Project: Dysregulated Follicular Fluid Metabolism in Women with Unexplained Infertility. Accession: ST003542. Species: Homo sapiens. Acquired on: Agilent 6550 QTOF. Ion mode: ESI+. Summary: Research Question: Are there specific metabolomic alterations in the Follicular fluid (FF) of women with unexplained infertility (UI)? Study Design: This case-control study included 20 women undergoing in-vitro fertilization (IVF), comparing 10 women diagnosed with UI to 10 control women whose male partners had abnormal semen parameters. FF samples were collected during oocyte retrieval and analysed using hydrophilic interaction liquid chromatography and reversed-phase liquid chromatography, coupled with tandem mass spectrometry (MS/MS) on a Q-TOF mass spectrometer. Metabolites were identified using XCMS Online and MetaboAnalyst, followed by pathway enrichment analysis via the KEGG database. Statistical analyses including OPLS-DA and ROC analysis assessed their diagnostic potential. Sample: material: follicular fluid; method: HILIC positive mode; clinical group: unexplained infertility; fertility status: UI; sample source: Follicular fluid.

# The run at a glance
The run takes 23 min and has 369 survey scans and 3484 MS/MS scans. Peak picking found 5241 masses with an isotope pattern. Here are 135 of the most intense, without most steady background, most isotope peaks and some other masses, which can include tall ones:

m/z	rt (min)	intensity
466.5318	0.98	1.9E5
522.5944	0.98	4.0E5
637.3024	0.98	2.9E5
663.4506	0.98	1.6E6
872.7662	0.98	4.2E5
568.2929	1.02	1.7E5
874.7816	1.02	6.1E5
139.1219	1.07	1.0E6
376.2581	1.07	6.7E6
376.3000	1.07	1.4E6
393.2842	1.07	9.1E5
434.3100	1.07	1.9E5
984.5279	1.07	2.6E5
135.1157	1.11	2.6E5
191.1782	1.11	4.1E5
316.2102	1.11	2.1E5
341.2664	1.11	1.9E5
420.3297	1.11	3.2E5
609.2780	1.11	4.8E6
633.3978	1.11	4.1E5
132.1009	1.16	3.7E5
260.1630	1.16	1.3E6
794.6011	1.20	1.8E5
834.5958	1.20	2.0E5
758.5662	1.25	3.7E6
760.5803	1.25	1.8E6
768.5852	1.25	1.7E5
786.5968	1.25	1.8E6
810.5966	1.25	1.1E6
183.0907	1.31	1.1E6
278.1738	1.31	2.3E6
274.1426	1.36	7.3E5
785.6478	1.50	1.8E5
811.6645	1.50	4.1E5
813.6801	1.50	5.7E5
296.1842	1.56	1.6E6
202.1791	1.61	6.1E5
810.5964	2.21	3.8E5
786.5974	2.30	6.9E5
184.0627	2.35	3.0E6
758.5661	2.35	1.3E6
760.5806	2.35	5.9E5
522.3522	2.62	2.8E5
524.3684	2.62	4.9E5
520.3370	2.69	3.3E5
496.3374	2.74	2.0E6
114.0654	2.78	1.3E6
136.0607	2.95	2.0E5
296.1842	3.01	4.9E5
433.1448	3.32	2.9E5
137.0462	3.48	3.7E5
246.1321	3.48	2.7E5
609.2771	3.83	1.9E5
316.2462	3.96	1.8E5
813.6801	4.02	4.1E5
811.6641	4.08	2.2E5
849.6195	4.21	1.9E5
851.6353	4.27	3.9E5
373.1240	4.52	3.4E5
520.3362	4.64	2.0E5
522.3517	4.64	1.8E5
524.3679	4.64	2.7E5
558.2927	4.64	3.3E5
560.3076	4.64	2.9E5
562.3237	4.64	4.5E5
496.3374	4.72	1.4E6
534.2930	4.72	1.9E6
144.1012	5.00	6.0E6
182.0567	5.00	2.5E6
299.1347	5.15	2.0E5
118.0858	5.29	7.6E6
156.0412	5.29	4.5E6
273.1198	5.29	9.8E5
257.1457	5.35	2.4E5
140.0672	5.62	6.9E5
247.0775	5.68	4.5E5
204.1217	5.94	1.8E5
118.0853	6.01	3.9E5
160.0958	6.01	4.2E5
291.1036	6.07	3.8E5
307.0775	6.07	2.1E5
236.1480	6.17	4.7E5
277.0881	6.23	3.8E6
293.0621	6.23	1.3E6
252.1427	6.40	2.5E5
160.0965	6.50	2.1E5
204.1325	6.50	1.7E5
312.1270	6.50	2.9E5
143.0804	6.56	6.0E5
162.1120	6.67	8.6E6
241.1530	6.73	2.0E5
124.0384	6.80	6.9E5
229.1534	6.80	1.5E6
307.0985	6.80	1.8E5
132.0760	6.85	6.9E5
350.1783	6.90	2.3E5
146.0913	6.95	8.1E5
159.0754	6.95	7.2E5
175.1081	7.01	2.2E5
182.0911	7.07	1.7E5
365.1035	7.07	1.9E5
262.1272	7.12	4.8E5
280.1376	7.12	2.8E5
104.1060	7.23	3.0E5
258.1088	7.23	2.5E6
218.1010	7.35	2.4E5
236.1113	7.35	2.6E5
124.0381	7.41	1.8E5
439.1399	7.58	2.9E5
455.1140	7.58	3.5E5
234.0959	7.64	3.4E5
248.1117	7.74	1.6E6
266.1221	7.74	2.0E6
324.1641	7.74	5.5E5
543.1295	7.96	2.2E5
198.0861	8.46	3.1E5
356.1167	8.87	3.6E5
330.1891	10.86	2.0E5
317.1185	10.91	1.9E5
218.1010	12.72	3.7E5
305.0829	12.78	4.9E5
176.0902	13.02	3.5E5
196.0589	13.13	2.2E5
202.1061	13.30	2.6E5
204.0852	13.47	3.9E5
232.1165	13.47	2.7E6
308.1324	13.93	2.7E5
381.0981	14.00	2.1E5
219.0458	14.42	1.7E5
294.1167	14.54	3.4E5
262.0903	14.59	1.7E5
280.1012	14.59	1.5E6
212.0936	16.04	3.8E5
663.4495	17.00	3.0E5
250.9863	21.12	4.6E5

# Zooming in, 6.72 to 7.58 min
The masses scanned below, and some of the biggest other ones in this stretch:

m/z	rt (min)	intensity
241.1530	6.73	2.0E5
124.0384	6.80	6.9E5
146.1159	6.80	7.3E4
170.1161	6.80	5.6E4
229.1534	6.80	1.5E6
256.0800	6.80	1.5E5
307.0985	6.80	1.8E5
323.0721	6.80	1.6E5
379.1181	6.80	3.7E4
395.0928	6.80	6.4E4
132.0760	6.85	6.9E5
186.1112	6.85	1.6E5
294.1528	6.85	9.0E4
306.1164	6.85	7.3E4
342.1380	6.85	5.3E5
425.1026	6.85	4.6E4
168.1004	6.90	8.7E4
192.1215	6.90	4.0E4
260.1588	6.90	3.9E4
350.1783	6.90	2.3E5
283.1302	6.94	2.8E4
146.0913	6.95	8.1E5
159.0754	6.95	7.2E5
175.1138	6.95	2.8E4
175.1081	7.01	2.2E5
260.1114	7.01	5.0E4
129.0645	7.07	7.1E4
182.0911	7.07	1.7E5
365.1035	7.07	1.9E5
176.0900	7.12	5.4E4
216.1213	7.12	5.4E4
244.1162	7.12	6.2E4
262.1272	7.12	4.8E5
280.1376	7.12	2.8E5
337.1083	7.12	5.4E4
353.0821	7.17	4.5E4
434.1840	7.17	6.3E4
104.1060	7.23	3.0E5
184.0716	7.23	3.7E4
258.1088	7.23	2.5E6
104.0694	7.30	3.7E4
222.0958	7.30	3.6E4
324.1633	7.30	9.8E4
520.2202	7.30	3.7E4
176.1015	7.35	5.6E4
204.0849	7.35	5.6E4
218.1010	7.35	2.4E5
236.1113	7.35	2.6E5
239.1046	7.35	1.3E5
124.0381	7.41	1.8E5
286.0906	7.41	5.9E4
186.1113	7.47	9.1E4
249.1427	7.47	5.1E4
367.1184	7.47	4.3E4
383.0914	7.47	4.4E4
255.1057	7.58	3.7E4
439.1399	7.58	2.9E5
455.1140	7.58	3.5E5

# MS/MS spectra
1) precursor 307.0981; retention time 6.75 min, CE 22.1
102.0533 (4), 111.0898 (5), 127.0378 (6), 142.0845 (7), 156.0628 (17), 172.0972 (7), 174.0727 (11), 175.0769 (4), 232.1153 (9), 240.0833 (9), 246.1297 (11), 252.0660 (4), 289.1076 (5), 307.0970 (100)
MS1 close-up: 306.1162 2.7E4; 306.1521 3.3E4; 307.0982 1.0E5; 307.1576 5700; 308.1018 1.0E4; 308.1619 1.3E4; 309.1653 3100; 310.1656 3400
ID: By mass alone: 142.0845 C7H12NO2+, 127.0378 C6H7O3+.

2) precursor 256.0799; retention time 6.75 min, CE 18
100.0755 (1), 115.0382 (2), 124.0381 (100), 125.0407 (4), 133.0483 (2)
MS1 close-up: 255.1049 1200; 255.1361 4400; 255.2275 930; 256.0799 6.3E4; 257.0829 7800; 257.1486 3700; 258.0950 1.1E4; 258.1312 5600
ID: Tentatively ribosylnicotinic acid, O=C([O-])c1ccc[n+](C2OC(CO)C(O)C2O)c1 (C11H13NO6, [M+H]+). Estimated probability 0.69.
Possible structures for C11H13NO6 [M+H]+ (probability):
- ribosylnicotinic acid, O=C([O-])c1ccc[n+](C2OC(CO)C(O)C2O)c1 0.69
- O=C([O-])c1ccc[n+](C2OCC(O)C(O)C2O)c1 0.03
- none of these 0.28
Annotated peaks:
- 124.0381 C6H6NO2+

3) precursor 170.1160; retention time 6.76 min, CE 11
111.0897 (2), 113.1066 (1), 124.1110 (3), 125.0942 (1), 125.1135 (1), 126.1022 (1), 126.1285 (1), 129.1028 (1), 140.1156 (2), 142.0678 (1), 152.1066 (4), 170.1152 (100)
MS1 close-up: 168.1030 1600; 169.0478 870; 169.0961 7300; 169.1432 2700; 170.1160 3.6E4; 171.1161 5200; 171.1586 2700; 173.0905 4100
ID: Ion formula probably C9H16NO2+.

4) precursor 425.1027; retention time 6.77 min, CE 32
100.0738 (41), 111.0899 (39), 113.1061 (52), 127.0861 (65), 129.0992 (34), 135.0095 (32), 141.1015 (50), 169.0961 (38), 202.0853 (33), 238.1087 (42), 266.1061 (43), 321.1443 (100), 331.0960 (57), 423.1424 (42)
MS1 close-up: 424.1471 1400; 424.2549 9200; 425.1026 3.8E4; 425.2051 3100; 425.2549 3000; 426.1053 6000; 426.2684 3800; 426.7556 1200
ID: By mass alone: 113.1061 C6H13N2+.

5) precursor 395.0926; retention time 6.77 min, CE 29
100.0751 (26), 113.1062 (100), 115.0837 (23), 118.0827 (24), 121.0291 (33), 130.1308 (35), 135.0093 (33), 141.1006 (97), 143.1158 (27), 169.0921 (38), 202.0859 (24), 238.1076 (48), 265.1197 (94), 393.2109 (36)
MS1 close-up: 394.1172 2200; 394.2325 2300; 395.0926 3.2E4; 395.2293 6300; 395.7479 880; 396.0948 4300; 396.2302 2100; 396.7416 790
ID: By mass alone: 141.1006 C7H13N2O+, 113.1062 C6H13N2+, 100.0751 C5H10NO+.

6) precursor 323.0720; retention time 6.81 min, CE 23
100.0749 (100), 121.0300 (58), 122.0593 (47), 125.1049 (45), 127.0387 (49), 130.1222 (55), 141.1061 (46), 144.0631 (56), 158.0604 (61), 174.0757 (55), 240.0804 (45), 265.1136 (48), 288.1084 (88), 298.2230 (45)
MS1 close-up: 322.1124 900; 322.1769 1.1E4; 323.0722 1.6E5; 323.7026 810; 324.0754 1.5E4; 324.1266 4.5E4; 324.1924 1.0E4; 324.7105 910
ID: By mass alone: 122.0593 C7H8NO+, 100.0749 C5H10NO+.

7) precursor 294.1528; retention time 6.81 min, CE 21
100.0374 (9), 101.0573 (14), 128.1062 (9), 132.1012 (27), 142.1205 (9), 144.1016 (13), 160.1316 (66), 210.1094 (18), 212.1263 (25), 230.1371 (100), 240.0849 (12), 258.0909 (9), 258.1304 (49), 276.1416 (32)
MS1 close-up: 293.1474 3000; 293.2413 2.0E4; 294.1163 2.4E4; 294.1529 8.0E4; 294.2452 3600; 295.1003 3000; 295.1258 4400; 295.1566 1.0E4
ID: C12H24NO7+; most likely C12H23NO7 as [M+H]+. No structure assigned. Estimated probability 0.94.
Annotated peaks:
- 276.1416 C12H22NO6+ (H2O lost)
- 258.1304 C12H20NO5+ (2 H2O lost)
- 230.1371 C11H20NO4+ (CH2O2 + H2O lost)
- 212.1263 C11H18NO3+
- 210.1094 C11H16NO3+
- 160.1316 C8H18NO2+
- 142.1205 C8H16NO+
- 132.1012 C6H14NO2+
- 128.1062 C7H14NO+
- 100.0374 C4H6NO2+

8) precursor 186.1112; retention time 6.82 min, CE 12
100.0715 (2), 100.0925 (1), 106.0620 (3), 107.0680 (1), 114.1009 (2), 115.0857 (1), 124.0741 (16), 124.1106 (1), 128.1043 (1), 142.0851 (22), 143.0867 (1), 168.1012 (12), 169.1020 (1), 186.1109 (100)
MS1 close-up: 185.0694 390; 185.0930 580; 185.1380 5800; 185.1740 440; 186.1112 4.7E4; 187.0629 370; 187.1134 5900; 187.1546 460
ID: C9H16NO3+; most likely C9H15NO3 as [M+H]+. No structure assigned. This scan alone may not settle the call. Estimated probability 0.77.
Annotated peaks:
- 186.1109 C9H16NO3+ precursor
- 168.1012 C9H14NO2+ (H2O lost)
- 142.0851 C7H12NO2+ (C2H4O lost)
- 124.0741 C7H10NO+ (C2H6O2 lost)

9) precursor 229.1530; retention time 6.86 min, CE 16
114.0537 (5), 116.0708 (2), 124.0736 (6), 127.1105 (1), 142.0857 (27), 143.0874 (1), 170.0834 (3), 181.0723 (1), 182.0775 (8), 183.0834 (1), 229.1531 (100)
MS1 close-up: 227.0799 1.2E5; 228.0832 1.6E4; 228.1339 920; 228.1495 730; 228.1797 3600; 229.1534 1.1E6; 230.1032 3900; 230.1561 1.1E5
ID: Tentatively Tmap, CC(C(=O)N1CCCC1C(=O)[O-])[N+](C)(C)C (C11H20N2O3, [M+H]+). This scan alone may not settle the call. Estimated probability 0.67.
Possible structures for C11H20N2O3 [M+H]+ (probability):
- Tmap, CC(C(=O)N1CCCC1C(=O)[O-])[N+](C)(C)C 0.67
- none of these 0.33
Annotated peaks:
- 229.1531 C11H21N2O3+ precursor
- 142.0857 C7H12NO2+ (C4H9NO lost)
- 124.0736 C7H10NO+
- 114.0537 C5H8NO2+

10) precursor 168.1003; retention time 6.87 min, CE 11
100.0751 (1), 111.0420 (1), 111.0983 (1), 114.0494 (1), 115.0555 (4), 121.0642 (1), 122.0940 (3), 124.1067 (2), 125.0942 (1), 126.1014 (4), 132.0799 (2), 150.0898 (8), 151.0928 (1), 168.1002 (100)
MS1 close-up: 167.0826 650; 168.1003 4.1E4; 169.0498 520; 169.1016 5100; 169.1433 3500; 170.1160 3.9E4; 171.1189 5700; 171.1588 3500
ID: Elutes with scan 8, which has this ion among its fragments, so it may be a piece broken off in the ion source. Without that clue: Ion formula probably C9H14NO2+.

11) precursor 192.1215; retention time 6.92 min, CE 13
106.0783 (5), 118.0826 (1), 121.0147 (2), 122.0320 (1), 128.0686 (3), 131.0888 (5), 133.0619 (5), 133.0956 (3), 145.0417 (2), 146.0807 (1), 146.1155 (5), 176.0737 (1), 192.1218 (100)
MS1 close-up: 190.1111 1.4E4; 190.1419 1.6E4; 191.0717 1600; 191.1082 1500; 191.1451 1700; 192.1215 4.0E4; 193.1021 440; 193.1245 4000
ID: Precursor loses CH2O2 to 146.1155. By mass alone: 133.0956 C5H13N2O2+.

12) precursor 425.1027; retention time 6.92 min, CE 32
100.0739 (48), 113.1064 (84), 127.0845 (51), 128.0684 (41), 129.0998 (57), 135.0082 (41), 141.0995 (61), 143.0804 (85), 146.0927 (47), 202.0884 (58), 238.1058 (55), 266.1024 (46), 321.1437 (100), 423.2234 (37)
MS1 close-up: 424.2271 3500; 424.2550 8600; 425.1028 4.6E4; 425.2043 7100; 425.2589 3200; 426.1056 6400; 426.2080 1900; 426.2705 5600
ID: By mass alone: 143.0804 C6H11N2O2+, 113.1064 C6H13N2+.

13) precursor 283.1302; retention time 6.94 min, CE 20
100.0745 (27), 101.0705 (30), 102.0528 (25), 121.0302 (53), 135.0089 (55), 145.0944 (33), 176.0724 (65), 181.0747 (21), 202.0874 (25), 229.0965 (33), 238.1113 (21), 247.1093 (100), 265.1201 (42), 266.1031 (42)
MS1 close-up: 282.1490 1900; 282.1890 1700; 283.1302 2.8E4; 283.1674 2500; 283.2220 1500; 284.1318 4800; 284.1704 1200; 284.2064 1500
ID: C10H23N2O5S+; most likely C10H22N2O5S as [M+H]+. No structure assigned. Estimated probability 0.73.
Annotated peaks:
- 266.1031 C10H20NO5S+ (NH3 lost)
- 247.1093 C10H19N2O3S+ (2 H2O lost)
- 202.0874 C9H16NO2S+
- 176.0724 C7H14NO2S+
- 135.0089 C4H7O3S+
- 121.0302 C4H9O2S+
- 101.0705 C4H9N2O+
- 100.0745 C5H10NO+

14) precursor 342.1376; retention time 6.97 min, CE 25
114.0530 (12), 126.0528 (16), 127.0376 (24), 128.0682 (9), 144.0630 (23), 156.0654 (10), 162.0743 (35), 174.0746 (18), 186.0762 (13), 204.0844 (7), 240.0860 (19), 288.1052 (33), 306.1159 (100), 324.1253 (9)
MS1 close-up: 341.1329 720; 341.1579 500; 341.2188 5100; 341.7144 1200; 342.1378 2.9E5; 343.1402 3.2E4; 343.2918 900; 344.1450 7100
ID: C12H24NO10+; most likely C12H23NO10 as [M+H]+. No structure assigned. Estimated probability 0.94.
Annotated peaks:
- 324.1253 C12H22NO9+ (H2O lost)
- 306.1159 C12H20NO8+ (2 H2O lost)
- 288.1052 C12H18NO7+ (3 H2O lost)
- 204.0844 C8H14NO5+
- 174.0746 C7H12NO4+
- 162.0743 C6H12NO4+
- 127.0376 C6H7O3+
- 126.0528 C6H8NO2+
- 114.0530 C5H8NO2+

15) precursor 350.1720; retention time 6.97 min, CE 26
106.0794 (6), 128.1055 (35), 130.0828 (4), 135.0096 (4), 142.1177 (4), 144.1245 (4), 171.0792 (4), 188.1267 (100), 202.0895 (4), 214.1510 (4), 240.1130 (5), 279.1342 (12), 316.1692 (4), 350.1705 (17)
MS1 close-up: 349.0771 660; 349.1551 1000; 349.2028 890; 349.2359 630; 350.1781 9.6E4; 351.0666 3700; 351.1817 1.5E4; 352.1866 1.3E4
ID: By mass alone: 128.1055 C7H14NO+. Ranked ion formulas (unconfirmed): C14H28N3O5S+, score 0.13.

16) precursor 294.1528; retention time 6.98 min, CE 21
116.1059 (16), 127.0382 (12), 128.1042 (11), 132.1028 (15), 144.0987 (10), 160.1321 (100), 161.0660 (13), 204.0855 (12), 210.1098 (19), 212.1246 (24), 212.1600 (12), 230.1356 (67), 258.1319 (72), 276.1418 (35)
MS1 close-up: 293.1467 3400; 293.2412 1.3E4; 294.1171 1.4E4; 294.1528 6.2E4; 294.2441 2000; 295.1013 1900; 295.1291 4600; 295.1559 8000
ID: C12H24NO7+; most likely C12H23NO7 as [M+H]+. No structure assigned. Estimated probability 0.94.
Annotated peaks:
- 276.1418 C12H22NO6+ (H2O lost)
- 258.1319 C12H20NO5+ (2 H2O lost)
- 230.1356 C11H20NO4+ (CH2O2 + H2O lost)
- 210.1098 C11H16NO3+
- 204.0855 C8H14NO5+ (C4H10O2 lost)
- 160.1321 C8H18NO2+
- 127.0382 C6H7O3+
- 116.1059 C6H14NO+

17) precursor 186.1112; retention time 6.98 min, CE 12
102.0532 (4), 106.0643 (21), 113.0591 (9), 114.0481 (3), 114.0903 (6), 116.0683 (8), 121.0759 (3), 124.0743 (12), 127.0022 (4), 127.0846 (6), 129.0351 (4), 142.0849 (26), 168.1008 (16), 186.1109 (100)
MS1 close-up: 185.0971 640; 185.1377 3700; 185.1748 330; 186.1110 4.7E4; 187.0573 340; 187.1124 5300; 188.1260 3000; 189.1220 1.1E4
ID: C9H16NO3+; most likely C9H15NO3 as [M+H]+. No structure assigned. Estimated probability 0.83.
Annotated peaks:
- 186.1109 C9H16NO3+ precursor
- 168.1008 C9H14NO2+ (H2O lost)
- 142.0849 C7H12NO2+ (C2H4O lost)
- 124.0743 C7H10NO+ (C2H6O2 lost)
- 114.0903 C6H12NO+ (C3H4O2 lost)
- 113.0591 C6H9O2+ (C3H7NO lost)
- 106.0643 C7H8N+
- 102.0532 C4H8NO2+ (C5H8O lost)

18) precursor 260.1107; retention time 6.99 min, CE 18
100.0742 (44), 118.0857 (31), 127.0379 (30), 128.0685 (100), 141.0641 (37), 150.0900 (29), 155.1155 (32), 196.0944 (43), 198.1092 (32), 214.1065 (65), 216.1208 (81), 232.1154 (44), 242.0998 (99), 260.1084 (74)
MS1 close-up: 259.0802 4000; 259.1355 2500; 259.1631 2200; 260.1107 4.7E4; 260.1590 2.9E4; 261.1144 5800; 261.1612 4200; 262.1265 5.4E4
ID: Precursor loses H2O to 242.0998, CO to 232.1154, CO2 to 216.1208, C5H8O4 to 128.0685. By mass alone: 150.0900 C9H12NO+, 141.0641 C6H9N2O2+, 127.0379 C6H7O3+.

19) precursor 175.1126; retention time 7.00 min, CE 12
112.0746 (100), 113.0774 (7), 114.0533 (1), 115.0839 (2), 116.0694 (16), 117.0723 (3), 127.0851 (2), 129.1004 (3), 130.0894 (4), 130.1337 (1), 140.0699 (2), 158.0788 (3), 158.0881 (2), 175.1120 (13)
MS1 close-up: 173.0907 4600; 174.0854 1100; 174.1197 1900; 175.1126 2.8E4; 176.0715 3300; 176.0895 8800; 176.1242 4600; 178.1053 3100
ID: Not annotated.

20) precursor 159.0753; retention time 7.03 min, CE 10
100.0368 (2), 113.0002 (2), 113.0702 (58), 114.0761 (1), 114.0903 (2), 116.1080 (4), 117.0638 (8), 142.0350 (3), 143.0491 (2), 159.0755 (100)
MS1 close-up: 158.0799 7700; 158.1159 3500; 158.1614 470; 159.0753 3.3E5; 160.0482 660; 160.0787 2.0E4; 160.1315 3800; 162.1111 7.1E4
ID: Precursor loses C2H2O to 117.0638, CH2O2 to 113.0702. Ranked ion formulas (unconfirmed): C6H11N2O3+, score 0.90. The first would be C6H10N2O3 as [M+H]+. Under C6H11N2O3+: fragments: 117.0638 C4H9N2O2+, 113.0702 C5H9N2O+.

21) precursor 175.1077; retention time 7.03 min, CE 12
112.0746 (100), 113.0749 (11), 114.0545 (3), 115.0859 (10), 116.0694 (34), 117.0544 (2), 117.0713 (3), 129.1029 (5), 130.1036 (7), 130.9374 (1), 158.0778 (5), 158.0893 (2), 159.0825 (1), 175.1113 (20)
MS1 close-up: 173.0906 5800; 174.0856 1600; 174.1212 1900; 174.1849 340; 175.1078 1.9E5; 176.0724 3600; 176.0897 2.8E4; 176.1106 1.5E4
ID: C7H15N2O3+; most likely C7H14N2O3 as [M+H]+. No structure assigned. Estimated probability 0.73.
Annotated peaks:
- 116.0694 C5H10NO2+ (C2H5NO lost)
- 115.0859 C5H11N2O+ (C2H4O2 lost)
- 112.0746 C6H10NO+ (CH5NO2 lost)

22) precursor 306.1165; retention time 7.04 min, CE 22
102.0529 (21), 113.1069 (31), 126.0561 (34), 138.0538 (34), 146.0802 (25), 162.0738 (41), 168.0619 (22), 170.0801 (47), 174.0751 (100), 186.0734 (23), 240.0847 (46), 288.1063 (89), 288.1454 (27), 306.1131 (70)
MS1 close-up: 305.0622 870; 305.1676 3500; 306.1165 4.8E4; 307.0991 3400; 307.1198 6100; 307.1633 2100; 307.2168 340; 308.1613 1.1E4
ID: Elutes with scan 14, and together they fit one molecule, C12H23NO10, as [M+H]+ there and [M+H-2H2O]+ here. From this scan alone: Precursor loses H2O to 288.1063, C5H8O4 to 174.0751. By mass alone: 138.0538 C7H8NO2+.

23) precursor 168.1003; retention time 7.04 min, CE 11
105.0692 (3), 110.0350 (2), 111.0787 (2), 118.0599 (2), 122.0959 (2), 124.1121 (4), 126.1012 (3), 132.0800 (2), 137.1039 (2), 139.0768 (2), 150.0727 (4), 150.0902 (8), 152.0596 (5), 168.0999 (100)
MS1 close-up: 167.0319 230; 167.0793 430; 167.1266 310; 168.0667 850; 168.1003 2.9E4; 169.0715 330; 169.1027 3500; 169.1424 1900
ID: This mass peaks at the same time as that of scan 8, whose fragments include this mass, so it may be a piece formed before the scan. From this scan alone: Ion formula probably C9H14NO2+.

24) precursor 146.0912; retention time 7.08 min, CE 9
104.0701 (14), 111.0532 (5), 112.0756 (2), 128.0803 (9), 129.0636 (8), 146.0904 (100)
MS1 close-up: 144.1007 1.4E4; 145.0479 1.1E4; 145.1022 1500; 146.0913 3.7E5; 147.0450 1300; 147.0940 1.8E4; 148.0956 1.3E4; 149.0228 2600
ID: C5H12N3O2+; most likely C5H11N3O2 as [M+H]+. No structure assigned. Estimated probability 0.85.
Possible structures for C5H11N3O2 [M+H]+ (probability):
- 4-guanidinobutanoic acid, NC(N)=NCCCC(=O)O 0.37
- none of these 0.63
Annotated peaks:
- 146.0904 C5H12N3O2+ precursor
- 129.0636 C5H9N2O2+ (NH3 lost)
- 128.0803 C5H10N3O+ (H2O lost)
- 111.0532 C5H7N2O+ (H2O + NH3 lost)
- 104.0701 C4H10NO2+ (CH2N2 lost)

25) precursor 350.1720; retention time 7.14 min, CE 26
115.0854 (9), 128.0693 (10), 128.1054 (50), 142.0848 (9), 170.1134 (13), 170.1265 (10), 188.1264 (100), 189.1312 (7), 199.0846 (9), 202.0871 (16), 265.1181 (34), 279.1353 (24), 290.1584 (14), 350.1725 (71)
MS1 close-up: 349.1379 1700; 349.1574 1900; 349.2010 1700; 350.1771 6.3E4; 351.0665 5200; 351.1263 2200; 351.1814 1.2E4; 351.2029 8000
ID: By mass alone: 142.0848 C7H12NO2+, 128.1054 C7H14NO+, 128.0693 C6H10NO2+, 115.0854 C5H11N2O+.

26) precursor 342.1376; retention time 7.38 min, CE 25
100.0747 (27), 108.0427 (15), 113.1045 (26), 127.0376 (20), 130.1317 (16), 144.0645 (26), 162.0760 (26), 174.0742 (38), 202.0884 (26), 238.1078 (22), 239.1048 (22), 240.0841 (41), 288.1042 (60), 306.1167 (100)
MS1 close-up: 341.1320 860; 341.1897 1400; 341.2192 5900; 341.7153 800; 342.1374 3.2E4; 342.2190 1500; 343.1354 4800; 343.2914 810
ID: Precursor loses 2 H2O to 306.1167, C6H12O6 to 162.0760. By mass alone: 174.0742 C7H12NO4+, 162.0760 C7H8N5+, 144.0645 C6H10NO3+, 127.0376 C6H7O3+, 100.0747 C5H10NO+. Ranked ion formulas (unconfirmed): C13H20N5O6+, score 0.25.

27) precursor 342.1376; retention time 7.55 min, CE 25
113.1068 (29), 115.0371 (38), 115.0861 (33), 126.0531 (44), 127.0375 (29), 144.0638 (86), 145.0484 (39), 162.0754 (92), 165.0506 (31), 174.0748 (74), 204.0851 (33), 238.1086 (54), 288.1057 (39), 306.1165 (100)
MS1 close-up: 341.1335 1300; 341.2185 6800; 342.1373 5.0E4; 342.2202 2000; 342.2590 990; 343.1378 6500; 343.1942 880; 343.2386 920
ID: Precursor loses 2 H2O to 306.1165, 3 H2O to 288.1057, C6H12O6 to 162.0754. By mass alone: 174.0748 C7H12NO4+, 162.0754 C7H8N5+, 145.0484 C6H9O4+, 144.0638 C6H10NO3+, 127.0375 C6H7O3+. Ranked ion formulas (unconfirmed): C13H20N5O6+, score 0.28.

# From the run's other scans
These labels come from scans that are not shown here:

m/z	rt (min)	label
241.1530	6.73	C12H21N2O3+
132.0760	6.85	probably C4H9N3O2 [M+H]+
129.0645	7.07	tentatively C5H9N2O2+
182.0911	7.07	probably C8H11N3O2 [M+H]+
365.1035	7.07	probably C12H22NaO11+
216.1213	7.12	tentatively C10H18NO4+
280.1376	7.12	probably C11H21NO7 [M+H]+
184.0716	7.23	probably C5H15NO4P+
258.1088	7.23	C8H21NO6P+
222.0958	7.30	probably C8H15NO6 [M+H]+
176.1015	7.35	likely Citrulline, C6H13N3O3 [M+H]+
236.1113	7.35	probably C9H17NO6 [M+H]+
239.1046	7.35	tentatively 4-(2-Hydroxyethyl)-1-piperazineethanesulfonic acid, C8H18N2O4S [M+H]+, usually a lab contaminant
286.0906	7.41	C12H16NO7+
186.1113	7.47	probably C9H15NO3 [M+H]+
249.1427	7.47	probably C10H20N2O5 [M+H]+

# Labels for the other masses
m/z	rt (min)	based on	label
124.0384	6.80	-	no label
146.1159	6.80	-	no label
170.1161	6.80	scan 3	tentatively C9H16NO2+
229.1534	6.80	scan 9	tentatively Tmap, C11H20N2O3 [M+H]+
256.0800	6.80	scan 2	tentatively ribosylnicotinic acid, C11H13NO6 [M+H]+
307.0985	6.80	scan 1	no label
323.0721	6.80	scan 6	no label
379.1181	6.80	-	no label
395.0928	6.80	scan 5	no label
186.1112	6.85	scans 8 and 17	probably C9H15NO3 [M+H]+
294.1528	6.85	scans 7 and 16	probably C12H23NO7 [M+H]+
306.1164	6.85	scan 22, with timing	probably [M+H-2H2O]+ of the molecule that gives 342.1380 (C12H23NO10)
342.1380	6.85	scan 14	probably C12H23NO10 [M+H]+
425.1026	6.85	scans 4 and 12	no label
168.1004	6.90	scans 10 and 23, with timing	C9H14NO2+, probably an in-source fragment of the molecule that gives 186.1112 (C9H15NO3)
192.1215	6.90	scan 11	no label
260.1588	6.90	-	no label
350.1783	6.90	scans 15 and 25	no label
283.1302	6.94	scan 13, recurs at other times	probably C10H22N2O5S [M+H]+ (perhaps background, or a peak's tail)
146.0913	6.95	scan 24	probably C5H11N3O2 [M+H]+
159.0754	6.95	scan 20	no label
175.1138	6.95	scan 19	no label
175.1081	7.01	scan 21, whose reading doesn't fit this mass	no label
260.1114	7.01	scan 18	no label
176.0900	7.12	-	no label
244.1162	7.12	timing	probably [M+H-2H2O]+ of the molecule that gives 280.1376 (C11H21NO7)
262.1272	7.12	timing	probably [M+H-H2O]+ of the molecule that gives 280.1376 (C11H21NO7)
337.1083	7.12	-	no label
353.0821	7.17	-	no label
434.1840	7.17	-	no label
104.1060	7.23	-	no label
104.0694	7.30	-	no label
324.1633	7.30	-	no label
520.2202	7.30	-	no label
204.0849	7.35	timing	probably [M+H-H2O]+ of the molecule that gives 222.0958 (C8H15NO6)
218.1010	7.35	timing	probably [M+H-H2O]+ of the molecule that gives 236.1113 (C9H17NO6)
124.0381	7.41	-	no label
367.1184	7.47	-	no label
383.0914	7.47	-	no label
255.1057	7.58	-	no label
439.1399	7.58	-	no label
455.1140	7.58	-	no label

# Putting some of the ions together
- At 6.85 min, 2 masses probably come from one molecule, C12H23NO10: 342.1380 [M+H]+ and 306.1164 [M+H-2H2O]+.
- At 6.85 min, 2 masses probably come from one molecule, C9H15NO3: 186.1112 [M+H]+ and 168.1004 fragment.
- At 7.12 min, 3 masses probably come from one molecule, C11H21NO7: 280.1376 [M+H]+, 262.1272 [M+H-H2O]+ and 244.1162 [M+H-2H2O]+.
- At 7.30 min, 2 masses probably come from one molecule, C8H15NO6: 222.0958 [M+H]+ and 204.0849 [M+H-H2O]+.
- At 7.35 min, 2 masses probably come from one molecule, C9H17NO6: 236.1113 [M+H]+ and 218.1010 [M+H-H2O]+.